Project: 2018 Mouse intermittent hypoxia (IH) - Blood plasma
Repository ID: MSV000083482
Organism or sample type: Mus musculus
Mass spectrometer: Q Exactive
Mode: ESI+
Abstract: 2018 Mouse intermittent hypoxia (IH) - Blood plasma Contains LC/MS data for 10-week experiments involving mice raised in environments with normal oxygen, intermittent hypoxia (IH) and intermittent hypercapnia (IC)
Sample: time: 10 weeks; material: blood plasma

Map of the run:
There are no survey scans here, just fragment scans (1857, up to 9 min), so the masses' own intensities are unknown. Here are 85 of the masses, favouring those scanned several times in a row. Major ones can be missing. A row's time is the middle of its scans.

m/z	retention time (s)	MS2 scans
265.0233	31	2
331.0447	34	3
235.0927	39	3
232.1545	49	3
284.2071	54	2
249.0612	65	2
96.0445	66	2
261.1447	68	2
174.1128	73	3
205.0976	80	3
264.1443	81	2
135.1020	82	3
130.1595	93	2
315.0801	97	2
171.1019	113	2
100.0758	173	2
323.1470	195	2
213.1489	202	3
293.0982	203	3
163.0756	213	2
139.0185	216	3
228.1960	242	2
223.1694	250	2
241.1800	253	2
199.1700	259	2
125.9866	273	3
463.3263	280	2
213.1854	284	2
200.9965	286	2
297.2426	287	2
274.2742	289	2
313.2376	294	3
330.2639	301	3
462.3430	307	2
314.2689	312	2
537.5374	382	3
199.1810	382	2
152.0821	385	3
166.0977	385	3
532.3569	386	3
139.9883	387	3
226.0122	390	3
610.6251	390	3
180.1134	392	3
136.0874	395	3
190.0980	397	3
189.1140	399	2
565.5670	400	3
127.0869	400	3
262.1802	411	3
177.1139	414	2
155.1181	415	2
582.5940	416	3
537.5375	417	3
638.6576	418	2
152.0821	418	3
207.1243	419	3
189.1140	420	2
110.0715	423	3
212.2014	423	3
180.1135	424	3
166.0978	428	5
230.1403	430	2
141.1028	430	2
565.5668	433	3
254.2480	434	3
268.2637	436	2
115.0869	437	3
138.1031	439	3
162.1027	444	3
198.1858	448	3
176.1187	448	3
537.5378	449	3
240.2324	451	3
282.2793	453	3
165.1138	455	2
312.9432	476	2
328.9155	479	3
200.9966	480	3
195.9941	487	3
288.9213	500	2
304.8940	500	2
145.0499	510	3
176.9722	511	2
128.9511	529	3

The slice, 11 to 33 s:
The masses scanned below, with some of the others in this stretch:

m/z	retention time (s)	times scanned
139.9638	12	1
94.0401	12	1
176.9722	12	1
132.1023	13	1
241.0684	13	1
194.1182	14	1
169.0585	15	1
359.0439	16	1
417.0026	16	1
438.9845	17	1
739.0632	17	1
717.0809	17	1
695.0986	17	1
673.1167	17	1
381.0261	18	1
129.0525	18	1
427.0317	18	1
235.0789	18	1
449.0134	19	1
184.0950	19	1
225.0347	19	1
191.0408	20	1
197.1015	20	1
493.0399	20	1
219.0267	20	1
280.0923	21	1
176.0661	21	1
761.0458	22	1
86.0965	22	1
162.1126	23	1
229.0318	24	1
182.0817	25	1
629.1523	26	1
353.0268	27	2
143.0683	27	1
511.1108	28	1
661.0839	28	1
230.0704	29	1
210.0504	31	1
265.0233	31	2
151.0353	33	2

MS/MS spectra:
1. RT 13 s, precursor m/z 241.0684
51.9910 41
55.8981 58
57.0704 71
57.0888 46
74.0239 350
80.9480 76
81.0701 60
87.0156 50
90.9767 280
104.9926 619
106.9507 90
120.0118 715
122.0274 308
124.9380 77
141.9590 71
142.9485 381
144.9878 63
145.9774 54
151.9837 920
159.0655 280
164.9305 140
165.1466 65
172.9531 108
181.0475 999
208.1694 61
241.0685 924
Precursor loses C2H4O2 to 181.0475. Assigned product ions: 181.0475 C7H10NaO4+, 159.0655 C7H11O4+, 81.0701 C6H9+, 57.0704 C4H9+. Tentatively triacetin, CC(=O)OCC(COC(C)=O)OC(C)=O (C9H14O6, [M+Na]+). Some main peaks are unassigned, so the spectrum may be mixed.

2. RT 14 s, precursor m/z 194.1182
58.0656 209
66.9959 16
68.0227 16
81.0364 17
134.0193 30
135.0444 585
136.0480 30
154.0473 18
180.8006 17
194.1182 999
Precursor loses C3H9N to 135.0444. Tentative composition C11H16NO2+.
Structure candidates for C11H15NO2 [M+H]+, most likely first: 1,3-Benzodioxolylbutanamine, CCC(N)Cc1ccc2c(c1)OCO2 (14%) | something else (86%)

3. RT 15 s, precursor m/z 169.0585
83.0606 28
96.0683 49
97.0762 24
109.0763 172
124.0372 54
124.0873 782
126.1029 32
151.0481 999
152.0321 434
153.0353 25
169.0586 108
Best structure, with high confidence: Glutamine, NC(=O)CCC(N)C(=O)O (C5H10N2O3, [M+Na]+).
Structure candidates for C5H10N2O3 [M+Na]+, most likely first: Glutamine, NC(=O)CCC(N)C(=O)O (94%) | something else (6%)

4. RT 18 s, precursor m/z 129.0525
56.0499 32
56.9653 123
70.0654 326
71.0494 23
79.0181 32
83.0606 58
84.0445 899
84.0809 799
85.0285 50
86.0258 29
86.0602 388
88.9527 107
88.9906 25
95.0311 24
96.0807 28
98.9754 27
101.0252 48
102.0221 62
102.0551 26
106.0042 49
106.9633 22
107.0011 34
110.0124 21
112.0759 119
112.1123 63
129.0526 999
By mass alone: 85.0285 C4H5O2+, 84.0445 C4H6NO+, 83.0606 C4H7N2+.

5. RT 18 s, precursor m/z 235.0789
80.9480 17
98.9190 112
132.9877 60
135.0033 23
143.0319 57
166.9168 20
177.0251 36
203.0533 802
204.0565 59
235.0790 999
Precursor loses CH4O to 203.0533. Ion C7H16NaO7+, likely [M+Na]+ of C7H16O7; structure open.
Structure candidates for C7H16O7 [M+Na]+, most likely first: 1-methoxyhexane-1,2,3,4,5,6-hexol, COC(O)C(O)C(O)C(O)C(O)CO (10%) | COC(O)(CO)C(O)C(O)C(O)CO (in silico) (3%) | something else (87%)

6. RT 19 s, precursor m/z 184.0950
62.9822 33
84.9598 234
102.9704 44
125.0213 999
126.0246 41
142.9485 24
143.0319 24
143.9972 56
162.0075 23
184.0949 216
Precursor loses C3H9N to 125.0213. Ion C7H15NNaO3+, likely [M+Na]+ of C7H15NO3; structure open. Another ion of the same compound would help confirm this.

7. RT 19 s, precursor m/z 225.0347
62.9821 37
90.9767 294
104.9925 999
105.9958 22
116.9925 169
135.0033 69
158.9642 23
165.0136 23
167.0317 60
Tentative formulas, best first: C7H14O4PS+ 0.31.

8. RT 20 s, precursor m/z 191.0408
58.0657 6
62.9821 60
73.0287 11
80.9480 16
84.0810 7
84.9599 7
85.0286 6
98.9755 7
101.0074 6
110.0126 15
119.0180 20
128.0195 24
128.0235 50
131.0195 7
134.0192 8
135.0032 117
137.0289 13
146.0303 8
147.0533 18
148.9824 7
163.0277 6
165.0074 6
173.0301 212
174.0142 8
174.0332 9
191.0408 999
Comes out with scan 3, and together they fit one molecule, C5H10N2O3, as [M+Na]+ there and [M+2Na-H]+ here. Without that clue: Precursor loses H2O to 173.0301.

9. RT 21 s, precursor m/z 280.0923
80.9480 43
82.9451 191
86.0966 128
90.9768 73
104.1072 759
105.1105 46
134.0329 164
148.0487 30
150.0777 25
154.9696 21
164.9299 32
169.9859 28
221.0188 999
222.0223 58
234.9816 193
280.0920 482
Precursor loses C3H9N to 221.0188. Peaks explained: 221.0188 C5H11NaO6P+, 104.1072 C5H14NO+, 86.0966 C5H12N+. [M+Na]+ of C8H20NO6P, probably Glycero-3-phosphocholine, C[N+](C)(C)CCOP(=O)([O-])OCC(O)CO. Class: Glycerophospholipids.
Structure candidates for C8H20NO6P [M+Na]+, most likely first: Glycero-3-phosphocholine, C[N+](C)(C)CCOP(=O)([O-])OCC(O)CO (83%) | beta-glycerylphosphocholine, C[N+](C)(C)CCOP(=O)([O-])OC(CO)CO (3%) | something else (14%)

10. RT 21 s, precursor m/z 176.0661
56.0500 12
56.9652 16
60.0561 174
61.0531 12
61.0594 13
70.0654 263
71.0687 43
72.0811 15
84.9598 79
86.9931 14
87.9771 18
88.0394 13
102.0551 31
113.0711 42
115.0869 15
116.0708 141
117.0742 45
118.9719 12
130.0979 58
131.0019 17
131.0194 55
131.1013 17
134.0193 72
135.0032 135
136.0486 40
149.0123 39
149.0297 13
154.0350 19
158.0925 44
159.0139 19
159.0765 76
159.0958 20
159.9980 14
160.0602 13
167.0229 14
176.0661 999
Precursor loses C3H6 to 134.0193. By mass alone: 113.0711 C5H9N2O+, 102.0551 C4H8NO2+.

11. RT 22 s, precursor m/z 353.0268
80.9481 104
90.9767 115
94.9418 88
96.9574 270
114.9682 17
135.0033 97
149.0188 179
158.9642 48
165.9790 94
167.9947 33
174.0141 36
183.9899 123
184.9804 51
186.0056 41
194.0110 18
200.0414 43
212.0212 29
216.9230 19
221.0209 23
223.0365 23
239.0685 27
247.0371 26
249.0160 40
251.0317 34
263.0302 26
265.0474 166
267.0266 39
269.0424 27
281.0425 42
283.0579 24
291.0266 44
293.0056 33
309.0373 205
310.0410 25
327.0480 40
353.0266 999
Likely calcium adduct ion: CaC10H14N2O8Na+.

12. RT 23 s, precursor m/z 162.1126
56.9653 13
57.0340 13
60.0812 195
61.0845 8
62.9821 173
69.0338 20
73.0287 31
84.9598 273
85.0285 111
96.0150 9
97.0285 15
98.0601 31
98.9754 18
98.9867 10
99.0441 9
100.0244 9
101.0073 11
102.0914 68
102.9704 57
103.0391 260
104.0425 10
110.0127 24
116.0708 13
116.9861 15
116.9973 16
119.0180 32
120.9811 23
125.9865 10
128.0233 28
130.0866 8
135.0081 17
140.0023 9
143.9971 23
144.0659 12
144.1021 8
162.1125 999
Appears at about the same time as scan 6, and together they fit one molecule, C7H15NO3, as [M+Na]+ there and [M+H]+ here. That would make the ion C7H16NO3+.

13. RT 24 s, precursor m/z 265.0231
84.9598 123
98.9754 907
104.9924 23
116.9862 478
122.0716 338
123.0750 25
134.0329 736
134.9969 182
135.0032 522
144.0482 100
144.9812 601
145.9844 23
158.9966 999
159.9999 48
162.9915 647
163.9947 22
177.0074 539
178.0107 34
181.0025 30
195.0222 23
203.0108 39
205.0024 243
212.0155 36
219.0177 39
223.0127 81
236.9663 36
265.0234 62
Likely calcium adduct ion: CaC7H13O8+. This scan alone may not settle the call.

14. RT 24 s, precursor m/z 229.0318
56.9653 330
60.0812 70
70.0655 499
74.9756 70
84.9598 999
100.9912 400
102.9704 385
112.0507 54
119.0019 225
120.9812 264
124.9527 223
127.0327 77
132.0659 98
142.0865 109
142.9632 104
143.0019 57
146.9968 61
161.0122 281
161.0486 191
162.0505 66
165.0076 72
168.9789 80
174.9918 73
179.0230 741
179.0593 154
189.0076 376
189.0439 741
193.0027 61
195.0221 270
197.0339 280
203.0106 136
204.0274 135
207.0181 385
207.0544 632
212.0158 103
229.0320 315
Not annotated.

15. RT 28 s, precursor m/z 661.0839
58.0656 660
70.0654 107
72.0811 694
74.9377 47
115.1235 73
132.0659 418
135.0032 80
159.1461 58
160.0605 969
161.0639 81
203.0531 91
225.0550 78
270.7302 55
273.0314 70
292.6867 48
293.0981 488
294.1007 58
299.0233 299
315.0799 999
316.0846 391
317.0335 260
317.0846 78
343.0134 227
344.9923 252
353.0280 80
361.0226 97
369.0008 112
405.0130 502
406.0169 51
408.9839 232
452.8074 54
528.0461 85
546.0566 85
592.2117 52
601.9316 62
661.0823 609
By mass alone: 132.0659 C5H10NO3+, 115.1235 C6H15N2+, 72.0811 C4H10N+, 70.0654 C4H8N+, 58.0656 C3H8N+.

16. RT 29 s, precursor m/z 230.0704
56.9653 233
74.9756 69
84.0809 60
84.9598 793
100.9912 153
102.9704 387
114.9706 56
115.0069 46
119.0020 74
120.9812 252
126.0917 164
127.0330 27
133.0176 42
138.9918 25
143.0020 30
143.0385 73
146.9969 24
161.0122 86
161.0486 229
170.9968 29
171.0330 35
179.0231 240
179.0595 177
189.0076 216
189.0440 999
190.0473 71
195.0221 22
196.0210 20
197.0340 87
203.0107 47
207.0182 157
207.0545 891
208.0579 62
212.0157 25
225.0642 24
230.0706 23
Likely calcium adduct ion: CaC8H16NO4+.

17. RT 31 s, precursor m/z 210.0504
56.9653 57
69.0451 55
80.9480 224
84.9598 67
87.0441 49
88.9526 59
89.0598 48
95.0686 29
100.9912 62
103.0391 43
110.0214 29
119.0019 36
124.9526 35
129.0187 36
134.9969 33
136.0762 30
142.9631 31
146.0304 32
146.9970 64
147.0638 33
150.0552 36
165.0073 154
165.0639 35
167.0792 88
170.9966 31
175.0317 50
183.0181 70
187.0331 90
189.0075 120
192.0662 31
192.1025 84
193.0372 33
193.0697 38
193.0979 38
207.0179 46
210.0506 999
By mass alone: 129.0187 C5H5O4+, 103.0391 C4H7O3+, 89.0598 C4H9O2+, 87.0441 C4H7O2+, 69.0451 C3H5N2+.

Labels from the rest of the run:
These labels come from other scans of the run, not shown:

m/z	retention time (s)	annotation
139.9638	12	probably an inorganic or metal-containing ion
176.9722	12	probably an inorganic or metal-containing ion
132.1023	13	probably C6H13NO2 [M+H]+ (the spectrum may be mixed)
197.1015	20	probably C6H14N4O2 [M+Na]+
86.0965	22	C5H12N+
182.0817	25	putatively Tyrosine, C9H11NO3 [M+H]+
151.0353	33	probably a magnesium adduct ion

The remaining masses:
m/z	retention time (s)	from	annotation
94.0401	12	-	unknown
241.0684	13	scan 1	tentatively triacetin, C9H14O6 [M+Na]+ (the spectrum may be mixed)
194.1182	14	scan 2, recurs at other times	tentatively C11H16NO2+ (perhaps background, or a peak's tail)
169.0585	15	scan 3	Glutamine, C5H10N2O3 [M+Na]+
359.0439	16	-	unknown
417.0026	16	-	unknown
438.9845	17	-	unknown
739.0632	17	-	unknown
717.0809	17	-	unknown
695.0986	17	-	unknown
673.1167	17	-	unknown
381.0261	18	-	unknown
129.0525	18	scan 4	unknown
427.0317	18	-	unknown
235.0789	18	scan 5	probably C7H16O7 [M+Na]+
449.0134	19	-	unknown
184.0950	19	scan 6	probably C7H15NO3 [M+Na]+
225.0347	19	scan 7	unknown
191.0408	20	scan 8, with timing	probably [M+2Na-H]+ of the molecule that gives 169.0585 (Glutamine)
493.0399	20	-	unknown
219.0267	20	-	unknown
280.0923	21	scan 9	likely Glycero-3-phosphocholine, C8H20NO6P [M+Na]+
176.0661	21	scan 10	unknown
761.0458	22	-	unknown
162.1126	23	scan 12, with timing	probably [M+H]+ of the molecule that gives 184.0950 (C7H15NO3)
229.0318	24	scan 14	unknown
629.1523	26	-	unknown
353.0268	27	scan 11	probably a calcium adduct ion
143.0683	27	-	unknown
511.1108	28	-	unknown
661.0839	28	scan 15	unknown
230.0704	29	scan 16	probably a calcium adduct ion
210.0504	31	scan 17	unknown
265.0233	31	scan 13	probably a calcium adduct ion

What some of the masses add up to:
- At 15 s, 2 masses probably come from one molecule, Glutamine (C5H10N2O3): 169.0585 [M+Na]+ and 191.0408 [M+2Na-H]+.
- At 19 s, 2 masses probably come from one molecule, C7H15NO3: 184.0950 [M+Na]+ and 162.1126 [M+H]+.